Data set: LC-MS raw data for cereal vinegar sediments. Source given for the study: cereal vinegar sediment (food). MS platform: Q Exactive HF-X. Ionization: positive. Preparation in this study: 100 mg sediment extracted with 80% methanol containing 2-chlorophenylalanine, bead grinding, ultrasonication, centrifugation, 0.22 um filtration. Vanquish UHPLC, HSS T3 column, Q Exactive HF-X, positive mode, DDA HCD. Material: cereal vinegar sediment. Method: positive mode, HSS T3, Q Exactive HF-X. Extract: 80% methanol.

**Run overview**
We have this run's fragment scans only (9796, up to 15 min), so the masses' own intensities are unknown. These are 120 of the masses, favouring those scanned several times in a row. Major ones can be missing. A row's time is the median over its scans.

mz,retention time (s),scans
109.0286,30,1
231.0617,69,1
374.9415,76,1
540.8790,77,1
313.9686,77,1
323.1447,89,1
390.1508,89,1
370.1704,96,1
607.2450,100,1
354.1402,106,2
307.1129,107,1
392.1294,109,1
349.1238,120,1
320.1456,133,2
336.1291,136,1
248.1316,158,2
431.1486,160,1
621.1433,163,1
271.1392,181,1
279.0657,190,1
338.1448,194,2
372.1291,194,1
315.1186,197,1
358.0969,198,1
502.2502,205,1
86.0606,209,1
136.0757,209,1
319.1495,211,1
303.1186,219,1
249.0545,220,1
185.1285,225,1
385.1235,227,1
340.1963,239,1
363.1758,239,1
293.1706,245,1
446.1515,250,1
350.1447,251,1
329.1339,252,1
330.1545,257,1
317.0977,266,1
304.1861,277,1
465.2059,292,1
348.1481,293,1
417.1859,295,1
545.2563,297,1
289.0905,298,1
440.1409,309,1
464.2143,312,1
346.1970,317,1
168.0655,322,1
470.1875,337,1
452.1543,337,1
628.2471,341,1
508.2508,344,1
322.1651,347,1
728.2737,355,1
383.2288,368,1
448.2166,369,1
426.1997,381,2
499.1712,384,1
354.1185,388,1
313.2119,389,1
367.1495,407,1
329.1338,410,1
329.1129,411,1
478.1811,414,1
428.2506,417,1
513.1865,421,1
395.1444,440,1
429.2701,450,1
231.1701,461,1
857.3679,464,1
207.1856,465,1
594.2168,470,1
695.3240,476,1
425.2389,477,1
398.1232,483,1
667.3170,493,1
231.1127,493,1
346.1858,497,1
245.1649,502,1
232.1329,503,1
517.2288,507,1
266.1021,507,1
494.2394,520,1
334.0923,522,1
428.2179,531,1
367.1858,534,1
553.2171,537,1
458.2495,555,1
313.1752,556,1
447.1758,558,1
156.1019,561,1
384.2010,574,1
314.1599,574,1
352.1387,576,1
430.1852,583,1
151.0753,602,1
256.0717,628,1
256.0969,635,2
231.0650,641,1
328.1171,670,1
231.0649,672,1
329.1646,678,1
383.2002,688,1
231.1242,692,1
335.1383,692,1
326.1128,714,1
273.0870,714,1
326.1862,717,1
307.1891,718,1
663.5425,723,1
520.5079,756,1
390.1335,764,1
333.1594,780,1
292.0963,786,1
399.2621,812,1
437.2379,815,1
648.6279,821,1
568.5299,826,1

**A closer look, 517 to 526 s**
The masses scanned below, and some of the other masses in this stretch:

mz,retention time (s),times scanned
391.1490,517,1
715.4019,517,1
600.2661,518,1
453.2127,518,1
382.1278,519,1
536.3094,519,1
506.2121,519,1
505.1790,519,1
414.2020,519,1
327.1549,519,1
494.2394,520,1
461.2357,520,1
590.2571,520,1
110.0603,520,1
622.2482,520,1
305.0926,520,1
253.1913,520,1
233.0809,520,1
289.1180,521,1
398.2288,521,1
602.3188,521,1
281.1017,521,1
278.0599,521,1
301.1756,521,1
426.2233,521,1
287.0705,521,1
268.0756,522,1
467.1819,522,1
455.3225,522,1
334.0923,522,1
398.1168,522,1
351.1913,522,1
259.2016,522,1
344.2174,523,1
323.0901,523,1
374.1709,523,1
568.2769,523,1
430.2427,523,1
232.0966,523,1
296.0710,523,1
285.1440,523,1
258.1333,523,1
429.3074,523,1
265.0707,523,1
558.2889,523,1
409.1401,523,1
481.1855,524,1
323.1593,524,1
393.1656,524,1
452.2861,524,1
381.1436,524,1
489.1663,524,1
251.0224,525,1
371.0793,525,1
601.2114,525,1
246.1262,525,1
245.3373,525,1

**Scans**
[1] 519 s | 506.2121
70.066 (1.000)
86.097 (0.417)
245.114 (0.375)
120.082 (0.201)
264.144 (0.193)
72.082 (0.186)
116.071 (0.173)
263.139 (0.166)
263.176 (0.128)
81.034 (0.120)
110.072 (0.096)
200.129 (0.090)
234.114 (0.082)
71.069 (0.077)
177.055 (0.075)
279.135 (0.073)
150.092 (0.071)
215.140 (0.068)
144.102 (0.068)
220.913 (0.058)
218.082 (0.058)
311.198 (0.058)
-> By mass alone: 150.092 C9H12NO+, 120.082 C8H10N+, 116.071 C5H10NO2+, 110.072 C5H8N3+, 86.097 C5H12N+, 81.034 C5H5O+, 72.082 C4H10N+, 70.066 C4H8N+. Possible markers: 120.082 (phenylalanine immonium), 86.097 (leucine or isoleucine immonium), 70.066 (proline immonium).

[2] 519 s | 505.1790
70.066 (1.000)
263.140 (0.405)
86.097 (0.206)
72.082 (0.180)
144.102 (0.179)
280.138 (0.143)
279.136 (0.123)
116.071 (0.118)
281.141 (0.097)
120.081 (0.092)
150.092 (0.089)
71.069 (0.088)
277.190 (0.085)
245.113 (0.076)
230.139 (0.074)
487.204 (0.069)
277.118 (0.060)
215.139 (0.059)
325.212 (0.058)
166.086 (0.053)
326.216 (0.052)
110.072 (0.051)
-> By mass alone: 150.092 C9H12NO+, 144.102 C7H14NO2+, 120.081 C8H10N+, 116.071 C5H10NO2+, 110.072 C5H8N3+, 86.097 C5H12N+, 72.082 C4H10N+, 70.066 C4H8N+. Possible markers: 86.097 (leucine or isoleucine immonium), 70.066 (proline immonium).

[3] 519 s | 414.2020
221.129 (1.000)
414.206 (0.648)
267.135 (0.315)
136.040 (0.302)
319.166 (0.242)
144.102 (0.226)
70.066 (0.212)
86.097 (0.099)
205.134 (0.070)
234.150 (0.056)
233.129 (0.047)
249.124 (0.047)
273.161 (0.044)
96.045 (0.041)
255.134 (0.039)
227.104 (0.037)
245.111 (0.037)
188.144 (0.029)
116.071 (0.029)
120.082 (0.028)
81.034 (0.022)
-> Ion formula C22H28N3O5+; adduct and structure open. Estimated probability 0.98.
Peak formulas, by exact mass:
  414.206 precursor
  319.166 C17H23N2O4+ (C5H5NO lost)
  273.161 C16H21N2O2+
  267.135 C13H19N2O4+
  249.124 C13H17N2O3+
  234.150 C14H20NO2+
  233.129 C13H17N2O2+
  221.129 C12H17N2O2+
  205.134 C12H17N2O+
  144.102 C7H14NO2+
  136.040 C7H6NO2+
  96.045 C5H6NO+
  86.097 C5H12N+
  70.066 C4H8N+

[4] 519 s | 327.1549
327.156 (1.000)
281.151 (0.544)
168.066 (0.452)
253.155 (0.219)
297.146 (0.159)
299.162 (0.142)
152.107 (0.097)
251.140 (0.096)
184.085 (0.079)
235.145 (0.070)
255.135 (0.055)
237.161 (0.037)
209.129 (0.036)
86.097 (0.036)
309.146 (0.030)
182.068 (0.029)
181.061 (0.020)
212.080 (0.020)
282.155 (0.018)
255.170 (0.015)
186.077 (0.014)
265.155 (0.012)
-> Likely formula C15H22N2O6 ([M+H]+, ion C15H23N2O6+). Estimated probability 0.85.
Peak formulas, by exact mass:
  327.156 precursor
  309.146 C15H21N2O5+ (H2O lost)
  299.162 C14H23N2O5+ (CO lost)
  297.146 C14H21N2O5+ (CH2O lost)
  281.151 C14H21N2O4+ (CH2O2 lost)
  255.135 C12H19N2O4+ (C3H4O2 lost)
  253.155 C13H21N2O3+ (C2H2O3 lost)
  251.140 C13H19N2O3+ (C2H4O3 lost)
  237.161 C13H21N2O2+ (C2H2O4 lost)
  235.145 C13H19N2O2+ (C2H4O4 lost)
  209.129 C11H17N2O2+
  184.085 C8H12N2O3+•
  168.066 C8H10NO3+
  152.107 C9H14NO+
  86.097 C5H12N+

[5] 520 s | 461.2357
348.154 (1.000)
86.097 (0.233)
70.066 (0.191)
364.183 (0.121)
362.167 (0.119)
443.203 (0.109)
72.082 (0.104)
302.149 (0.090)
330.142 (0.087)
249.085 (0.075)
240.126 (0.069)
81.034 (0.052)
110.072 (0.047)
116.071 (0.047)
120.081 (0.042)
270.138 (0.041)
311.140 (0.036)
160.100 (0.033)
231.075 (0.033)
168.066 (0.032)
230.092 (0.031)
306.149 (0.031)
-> By mass alone: 86.097 C5H12N+, 81.034 C5H5O+, 72.082 C4H10N+, 70.066 C4H8N+. Possible markers: 86.097 (leucine or isoleucine immonium), 70.066 (proline immonium).

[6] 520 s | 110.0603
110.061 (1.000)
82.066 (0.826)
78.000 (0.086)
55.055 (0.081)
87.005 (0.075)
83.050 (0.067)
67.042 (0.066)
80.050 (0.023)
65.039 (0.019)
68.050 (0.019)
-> Ion formula C6H8NO+; adduct and structure open. May be an in-source fragment. Estimated probability 0.93.
Peak formulas, by exact mass:
  110.061 precursor
  83.050 C5H7O+ (HCN lost)
  82.066 C5H8N+ (CO lost)
  55.055 C4H7+ (C2HNO lost)

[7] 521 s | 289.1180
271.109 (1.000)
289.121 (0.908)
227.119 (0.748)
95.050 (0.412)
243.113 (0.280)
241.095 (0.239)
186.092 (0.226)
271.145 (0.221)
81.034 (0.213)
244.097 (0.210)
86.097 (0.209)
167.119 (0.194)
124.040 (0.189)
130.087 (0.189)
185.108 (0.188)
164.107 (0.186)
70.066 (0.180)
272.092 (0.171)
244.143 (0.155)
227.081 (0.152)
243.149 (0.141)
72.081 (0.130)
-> Likely formula C15H16N2O4 ([M+H]+, ion C15H17N2O4+). Estimated probability 0.78.
Peak formulas, by exact mass:
  289.121 precursor
  272.092 C15H14NO4+ (NH3 lost)
  271.109 C15H15N2O3+ (H2O lost)
  244.097 C14H14NO3+ (CH3NO lost)
  227.119 C14H15N2O+ (CH2O3 lost)
  186.092 C12H12NO+
  185.108 C12H13N2+
  164.107 C10H14NO+
  130.087 C6H12NO2+
  124.040 C6H6NO2+
  95.050 C6H7O+
  86.097 C5H12N+
  81.034 C5H5O+
  72.081 C4H10N+
  70.066 C4H8N+

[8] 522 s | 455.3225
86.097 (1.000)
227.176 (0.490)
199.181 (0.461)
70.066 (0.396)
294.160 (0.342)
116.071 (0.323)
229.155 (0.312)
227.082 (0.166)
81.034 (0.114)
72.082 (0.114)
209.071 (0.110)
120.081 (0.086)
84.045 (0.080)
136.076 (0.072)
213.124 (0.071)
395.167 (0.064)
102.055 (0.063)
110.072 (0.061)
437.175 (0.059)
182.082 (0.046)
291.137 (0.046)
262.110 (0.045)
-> Likely formula C23H42N4O5 ([M+H]+, ion C23H43N4O5+). Estimated probability 0.92.
Peak formulas, by exact mass:
  229.155 C11H21N2O3+
  227.176 C12H23N2O2+
  227.082 C13H11N2O2+
  213.124 C10H17N2O3+
  209.071 C13H9N2O+
  199.181 C11H23N2O+
  182.082 C9H12NO3+
  136.076 C8H10NO+
  120.081 C8H10N+
  116.071 C5H10NO2+
  110.072 C5H8N3+
  102.055 C4H8NO2+
  86.097 C5H12N+
  84.045 C4H6NO+
  81.034 C5H5O+
  72.082 C4H10N+
  70.066 C4H8N+

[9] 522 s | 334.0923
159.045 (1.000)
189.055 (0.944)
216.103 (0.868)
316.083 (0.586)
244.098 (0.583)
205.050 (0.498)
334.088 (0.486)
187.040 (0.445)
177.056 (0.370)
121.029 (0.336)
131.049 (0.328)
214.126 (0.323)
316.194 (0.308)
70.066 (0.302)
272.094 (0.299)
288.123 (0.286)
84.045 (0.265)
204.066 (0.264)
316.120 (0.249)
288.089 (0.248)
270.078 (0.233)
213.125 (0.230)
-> Likely formula C16H15NO7 ([M+H]+, ion C16H16NO7+). Estimated probability 0.83.
Peak formulas, by exact mass:
  316.083 C16H14NO6+ (H2O lost)
  288.089 C15H14NO5+ (CH2O2 lost)
  272.094 C15H14NO4+ (CH2O3 lost)
  270.078 C15H12NO4+ (CH2O2 + H2O lost)
  244.098 C14H14NO3+ (C2H2O4 lost)
  216.103 C13H14NO2+
  205.050 C11H9O4+
  204.066 C11H10NO3+
  189.055 C11H9O3+
  187.040 C11H7O3+
  177.056 C10H9O3+
  159.045 C10H7O2+
  131.049 C9H7O+
  121.029 C7H5O2+
  84.045 C4H6NO+
  70.066 C4H8N+

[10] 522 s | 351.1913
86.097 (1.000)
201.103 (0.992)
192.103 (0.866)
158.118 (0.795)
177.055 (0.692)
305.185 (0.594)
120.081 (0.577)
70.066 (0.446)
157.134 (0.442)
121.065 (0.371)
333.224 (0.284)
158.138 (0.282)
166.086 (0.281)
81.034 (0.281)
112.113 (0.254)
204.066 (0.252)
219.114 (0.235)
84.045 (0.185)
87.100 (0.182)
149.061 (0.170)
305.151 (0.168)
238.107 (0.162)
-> Ranked ion formulas (unconfirmed): C18H27N2O5+, score 0.90. If right, neutral C18H26N2O5, [M+H]+. Assuming C18H27N2O5+: fragment formulas: 305.151 C16H21N2O4+, 219.114 C12H15N2O2+, 204.066 C11H10NO3+, 201.103 C12H13N2O+, 192.103 C11H14NO2+, 177.055 C10H9O3+, 166.086 C9H12NO2+, 158.118 C8H16NO2+, 157.134 C8H17N2O+, 149.061 C9H9O2+, 121.065 C8H9O+, 120.081 C8H10N+, 112.113 C7H14N+, 86.097 C5H12N+, 84.045 C4H6NO+, 81.034 C5H5O+, 70.066 C4H8N+. Mass differences fit C2H6O to 305.151.

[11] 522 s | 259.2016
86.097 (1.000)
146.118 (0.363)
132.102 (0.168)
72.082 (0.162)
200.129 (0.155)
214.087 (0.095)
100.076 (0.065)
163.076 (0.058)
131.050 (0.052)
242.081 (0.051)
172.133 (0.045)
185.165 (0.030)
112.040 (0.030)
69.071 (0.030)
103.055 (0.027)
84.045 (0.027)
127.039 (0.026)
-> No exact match. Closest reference: H-Leu-Ile-OH, CCC(C)C(NC(=O)C(N)CC(C)C)C(=O)O ([M+H]+ 245.1860), shifted by +14.0157 (+CH2). Ion C13H27N2O3+, neutral C13H26N2O3. The scaffold is a hypothesis.
Peak formulas, by exact mass:
  185.165 C10H21N2O+ (C3H6O2 lost)
  146.118 C7H16NO2+
  132.102 C6H14NO2+
  86.097 C5H12N+
  72.082 C4H10N+
  69.071 C5H9+

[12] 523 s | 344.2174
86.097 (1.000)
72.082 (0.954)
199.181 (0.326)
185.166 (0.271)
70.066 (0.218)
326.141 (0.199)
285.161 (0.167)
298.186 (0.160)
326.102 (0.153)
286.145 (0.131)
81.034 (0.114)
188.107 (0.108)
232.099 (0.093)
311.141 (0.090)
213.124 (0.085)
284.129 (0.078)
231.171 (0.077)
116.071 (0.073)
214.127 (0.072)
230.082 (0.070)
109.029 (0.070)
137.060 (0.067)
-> Likely formula C16H29N3O5 ([M+H]+, ion C16H30N3O5+). Estimated probability 0.98.
Peak formulas, by exact mass:
  231.171 C11H23N2O3+
  213.124 C10H17N2O3+
  199.181 C11H23N2O+
  188.107 C12H14NO+
  185.166 C10H21N2O+
  137.060 C8H9O2+
  116.071 C5H10NO2+
  109.029 C6H5O2+
  86.097 C5H12N+
  81.034 C5H5O+
  72.082 C4H10N+
  70.066 C4H8N+

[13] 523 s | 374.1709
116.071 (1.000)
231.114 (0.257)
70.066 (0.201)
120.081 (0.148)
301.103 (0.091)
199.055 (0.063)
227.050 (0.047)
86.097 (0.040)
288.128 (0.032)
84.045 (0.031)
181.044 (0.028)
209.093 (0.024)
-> Likely formula C19H23N3O5 ([M+H]+, ion C19H24N3O5+). Estimated probability 0.86.
Peak formulas, by exact mass:
  231.114 C13H15N2O2+
  120.081 C8H10N+
  116.071 C5H10NO2+
  70.066 C4H8N+
Structure candidates, most likely first:
  0.05 Glu-Phe-Pro, NC(CCC(=O)O)C(=O)NC(Cc1ccccc1)C(=O)N1CCCC1C(=O)O as [M+H-H2O]+
  0.05 O=C1CCC(C(=O)NC(Cc2ccccc2)C(=O)N2CCCC2C(=O)O)N1 as [M+H]+
  0.90 other

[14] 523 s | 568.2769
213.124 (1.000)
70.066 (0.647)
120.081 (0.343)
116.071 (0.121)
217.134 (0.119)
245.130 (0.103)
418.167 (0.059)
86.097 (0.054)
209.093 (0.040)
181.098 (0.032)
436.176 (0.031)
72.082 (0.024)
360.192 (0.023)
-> Likely formula C29H37N5O7 ([M+H]+, ion C29H38N5O7+). Estimated probability 0.95.
Peak formulas, by exact mass:
  418.167 C25H24NO5+
  245.130 C14H17N2O2+
  217.134 C13H17N2O+
  213.124 C10H17N2O3+
  120.081 C8H10N+
  116.071 C5H10NO2+
  86.097 C5H12N+
  70.066 C4H8N+
Structure candidates for C29H37N5O7 [M+H]+, most likely first:
  0.21 O=C1CCC(C(=O)N2CCCC2C(=O)NC(Cc2ccccc2)C(=O)N2CCCC2C(=O)N2CCCC2C(=O)O)N1 (in silico)
  0.79 other

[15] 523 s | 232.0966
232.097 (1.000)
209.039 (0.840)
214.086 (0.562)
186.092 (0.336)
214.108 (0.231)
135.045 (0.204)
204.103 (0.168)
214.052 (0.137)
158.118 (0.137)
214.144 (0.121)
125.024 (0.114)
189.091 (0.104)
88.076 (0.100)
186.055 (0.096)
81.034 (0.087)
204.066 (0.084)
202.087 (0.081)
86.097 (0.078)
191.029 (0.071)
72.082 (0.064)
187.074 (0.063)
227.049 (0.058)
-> Best ion formula, uncertain: C13H14NO3+. Estimated probability 0.52.
Peak formulas, by exact mass:
  232.097 precursor
  214.086 C13H12NO2+ (H2O lost)
  204.103 C12H14NO2+ (CO lost)
  204.066 C11H10NO3+ (C2H4 lost)
  202.087 C12H12NO2+ (CH2O lost)
  189.091 C12H13O2+ (HNCO lost)
  186.092 C12H12NO+ (CH2O2 lost)
  186.055 C11H8NO2+ (C2H6O lost)
  135.045 C8H7O2+ (C5H7NO lost)
  125.024 C6H5O3+
  81.034 C5H5O+

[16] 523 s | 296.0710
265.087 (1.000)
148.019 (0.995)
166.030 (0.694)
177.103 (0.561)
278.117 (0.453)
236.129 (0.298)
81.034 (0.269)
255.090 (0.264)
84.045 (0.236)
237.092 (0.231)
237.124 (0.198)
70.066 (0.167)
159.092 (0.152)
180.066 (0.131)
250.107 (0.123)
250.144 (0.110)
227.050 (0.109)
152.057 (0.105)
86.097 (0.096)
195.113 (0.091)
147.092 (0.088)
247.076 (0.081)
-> By mass alone: 159.092 C10H11N2+, 147.092 C9H11N2+, 86.097 C5H12N+, 84.045 C4H6NO+, 81.034 C5H5O+, 70.066 C4H8N+. Possible markers: 159.092 (tryptophan immonium), 84.045 (glutamate or glutamine fragment), 70.066 (proline immonium).

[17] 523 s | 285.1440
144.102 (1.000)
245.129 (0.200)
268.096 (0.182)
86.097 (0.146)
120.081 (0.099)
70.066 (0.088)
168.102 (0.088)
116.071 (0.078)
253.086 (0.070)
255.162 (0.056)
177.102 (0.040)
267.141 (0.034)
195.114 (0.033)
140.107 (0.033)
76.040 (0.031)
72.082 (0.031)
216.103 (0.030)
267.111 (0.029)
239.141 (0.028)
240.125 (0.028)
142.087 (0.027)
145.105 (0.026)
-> Best ion formula, uncertain: C13H21N2O5+. Estimated probability 0.54.
Peak formulas, by exact mass:
  168.102 C9H14NO2+
  144.102 C7H14NO2+
  120.081 C8H10N+
  116.071 C5H10NO2+
  86.097 C5H12N+
  70.066 C4H8N+

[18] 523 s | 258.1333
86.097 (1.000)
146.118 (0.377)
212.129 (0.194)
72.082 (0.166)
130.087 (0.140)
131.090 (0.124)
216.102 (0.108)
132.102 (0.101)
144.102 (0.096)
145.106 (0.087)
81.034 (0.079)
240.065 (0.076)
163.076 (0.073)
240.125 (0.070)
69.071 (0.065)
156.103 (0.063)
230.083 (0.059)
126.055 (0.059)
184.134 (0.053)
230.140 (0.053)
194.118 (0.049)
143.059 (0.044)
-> Likely formula C12H19NO5 ([M+H]+, ion C12H20NO5+). Estimated probability 0.98.
Peak formulas, by exact mass:
  240.125 C12H18NO4+ (H2O lost)
  230.140 C11H20NO4+ (CO lost)
  212.129 C11H18NO3+ (CH2O2 lost)
  194.118 C11H16NO2+ (CH2O2 + H2O lost)
  184.134 C10H18NO2+ (C2H2O3 lost)
  163.076 C10H11O2+
  156.103 C8H14NO2+
  146.118 C7H16NO2+
  144.102 C7H14NO2+
  132.102 C6H14NO2+
  130.087 C6H12NO2+
  126.055 C6H8NO2+
  86.097 C5H12N+
  81.034 C5H5O+
  72.082 C4H10N+
  69.071 C5H9+

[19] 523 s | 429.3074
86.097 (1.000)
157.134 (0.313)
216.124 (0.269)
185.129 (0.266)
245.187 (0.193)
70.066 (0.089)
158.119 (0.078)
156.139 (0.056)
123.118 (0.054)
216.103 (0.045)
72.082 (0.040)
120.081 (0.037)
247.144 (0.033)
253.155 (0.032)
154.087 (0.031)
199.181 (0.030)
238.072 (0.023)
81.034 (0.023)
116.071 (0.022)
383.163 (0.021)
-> Likely formula C21H40N4O5 ([M+H]+, ion C21H41N4O5+). Estimated probability 0.95. Likely class: Polypeptides.
Peak formulas, by exact mass:
  245.187 C12H25N2O3+
  216.124 C10H18NO4+
  216.103 C13H14NO2+
  185.129 C9H17N2O2+
  158.119 C8H16NO2+
  157.134 C8H17N2O+
  156.139 C9H18NO+
  123.118 C9H15+
  86.097 C5H12N+
  72.082 C4H10N+
  70.066 C4H8N+

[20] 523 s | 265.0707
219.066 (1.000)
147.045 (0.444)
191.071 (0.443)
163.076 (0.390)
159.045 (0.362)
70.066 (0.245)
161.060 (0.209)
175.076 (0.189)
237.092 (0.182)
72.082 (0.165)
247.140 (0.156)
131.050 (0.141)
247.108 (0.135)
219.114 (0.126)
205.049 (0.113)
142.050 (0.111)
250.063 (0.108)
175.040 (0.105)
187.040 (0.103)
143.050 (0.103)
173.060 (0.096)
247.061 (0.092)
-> Ion C13H13O6+; neutral C13H12O6, RDBE 8; structure open.
Peak formulas, by exact mass:
  247.061 C13H11O5+ (H2O lost)
  219.066 C12H11O4+ (CH2O2 lost)
  191.071 C11H11O3+ (C2H2O3 lost)
  187.040 C11H7O3+ (C2H6O3 lost)
  175.076 C11H11O2+ (C2H2O4 lost)
  175.040 C10H7O3+ (C3H6O3 lost)
  173.060 C11H9O2+ (C2H4O4 lost)
  163.076 C10H11O2+
  161.060 C10H9O2+
  159.045 C10H7O2+
  147.045 C9H7O2+
  143.050 C10H7O+
  131.050 C9H7O+

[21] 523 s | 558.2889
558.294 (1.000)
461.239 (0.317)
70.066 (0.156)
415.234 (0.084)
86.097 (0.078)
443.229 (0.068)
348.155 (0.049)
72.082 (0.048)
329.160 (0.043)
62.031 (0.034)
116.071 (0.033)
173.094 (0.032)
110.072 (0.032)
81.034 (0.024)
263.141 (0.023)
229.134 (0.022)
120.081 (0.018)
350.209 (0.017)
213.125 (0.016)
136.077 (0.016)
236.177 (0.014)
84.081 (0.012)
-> By mass alone: 120.081 C8H10N+, 116.071 C5H10NO2+, 86.097 C5H12N+, 81.034 C5H5O+, 72.082 C4H10N+, 70.066 C4H8N+. Possible markers: 86.097 (leucine or isoleucine immonium), 70.066 (proline immonium).

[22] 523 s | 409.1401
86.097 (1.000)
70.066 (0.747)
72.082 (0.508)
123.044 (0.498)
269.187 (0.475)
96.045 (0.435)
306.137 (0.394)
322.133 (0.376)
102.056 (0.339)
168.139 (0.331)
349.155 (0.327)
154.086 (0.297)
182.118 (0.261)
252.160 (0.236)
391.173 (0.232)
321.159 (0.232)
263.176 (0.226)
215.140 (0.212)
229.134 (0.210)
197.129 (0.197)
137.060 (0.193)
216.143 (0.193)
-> By mass alone: 168.139 C10H18NO+, 123.044 C7H7O2+, 102.056 C4H8NO2+, 96.045 C5H6NO+, 86.097 C5H12N+, 72.082 C4H10N+, 70.066 C4H8N+. Possible markers: 86.097 (leucine or isoleucine immonium), 70.066 (proline immonium).

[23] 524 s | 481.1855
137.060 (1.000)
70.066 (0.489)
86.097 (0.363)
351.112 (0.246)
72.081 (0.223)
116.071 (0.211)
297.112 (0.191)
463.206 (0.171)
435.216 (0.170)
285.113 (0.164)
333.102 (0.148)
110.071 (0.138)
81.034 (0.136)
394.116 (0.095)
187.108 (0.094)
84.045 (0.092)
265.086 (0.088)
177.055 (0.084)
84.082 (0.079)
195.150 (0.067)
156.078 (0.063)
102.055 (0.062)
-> By mass alone: 156.078 C6H10N3O2+, 116.071 C5H10NO2+, 110.071 C5H8N3+, 102.055 C4H8NO2+, 86.097 C5H12N+, 84.082 C5H10N+, 84.045 C4H6NO+, 81.034 C5H5O+, 72.081 C4H10N+, 70.066 C4H8N+. Possible markers: 86.097 (leucine or isoleucine immonium), 70.066 (proline immonium).

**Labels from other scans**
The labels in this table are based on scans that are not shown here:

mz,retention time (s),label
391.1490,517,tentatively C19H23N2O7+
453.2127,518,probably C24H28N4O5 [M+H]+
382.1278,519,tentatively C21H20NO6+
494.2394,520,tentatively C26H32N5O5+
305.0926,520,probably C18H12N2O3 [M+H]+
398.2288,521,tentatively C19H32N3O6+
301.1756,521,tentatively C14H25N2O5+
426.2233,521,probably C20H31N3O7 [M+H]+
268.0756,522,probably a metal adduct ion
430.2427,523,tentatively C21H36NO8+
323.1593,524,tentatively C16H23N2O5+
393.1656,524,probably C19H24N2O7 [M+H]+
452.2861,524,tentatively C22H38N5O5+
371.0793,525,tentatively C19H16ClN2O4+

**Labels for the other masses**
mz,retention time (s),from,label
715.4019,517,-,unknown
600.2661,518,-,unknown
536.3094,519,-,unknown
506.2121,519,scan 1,unknown
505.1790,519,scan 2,unknown
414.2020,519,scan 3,C22H28N3O5+
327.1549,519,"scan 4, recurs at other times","probably C15H22N2O6 [M+H]+ (perhaps background, or a peak's tail)"
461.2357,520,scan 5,unknown
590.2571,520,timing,probably [M+Na]+ of the molecule that gives 568.2769 (C29H37N5O7)
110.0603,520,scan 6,probably C6H8NO+
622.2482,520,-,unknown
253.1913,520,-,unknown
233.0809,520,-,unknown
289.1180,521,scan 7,probably C15H16N2O4 [M+H]+
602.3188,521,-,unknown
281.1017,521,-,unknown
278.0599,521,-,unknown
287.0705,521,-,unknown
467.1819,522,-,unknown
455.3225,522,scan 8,probably C23H42N4O5 [M+H]+
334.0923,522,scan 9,probably C16H15NO7 [M+H]+
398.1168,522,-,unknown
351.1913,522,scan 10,unknown
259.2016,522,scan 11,probably C13H26N2O3 [M+H]+
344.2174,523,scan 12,probably C16H29N3O5 [M+H]+
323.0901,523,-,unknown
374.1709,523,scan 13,probably C19H23N3O5 [M+H]+
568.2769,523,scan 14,probably C29H37N5O7 [M+H]+
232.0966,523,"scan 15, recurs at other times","tentatively C13H14NO3+ (perhaps background, or a peak's tail)"
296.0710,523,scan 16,unknown
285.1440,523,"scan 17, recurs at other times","tentatively C13H21N2O5+ (perhaps background, or a peak's tail)"
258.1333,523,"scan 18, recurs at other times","probably C12H19NO5 [M+H]+ (perhaps background, or a peak's tail)"
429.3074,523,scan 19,probably C21H40N4O5 [M+H]+
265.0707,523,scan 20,C13H13O6+
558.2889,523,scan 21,unknown
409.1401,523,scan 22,unknown
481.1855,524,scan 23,unknown
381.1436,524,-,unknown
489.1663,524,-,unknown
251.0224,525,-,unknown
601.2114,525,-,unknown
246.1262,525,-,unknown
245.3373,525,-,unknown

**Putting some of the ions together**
- At 523 s, 2 masses probably come from one molecule, C29H37N5O7: 568.2769 [M+H]+ and 590.2571 [M+Na]+.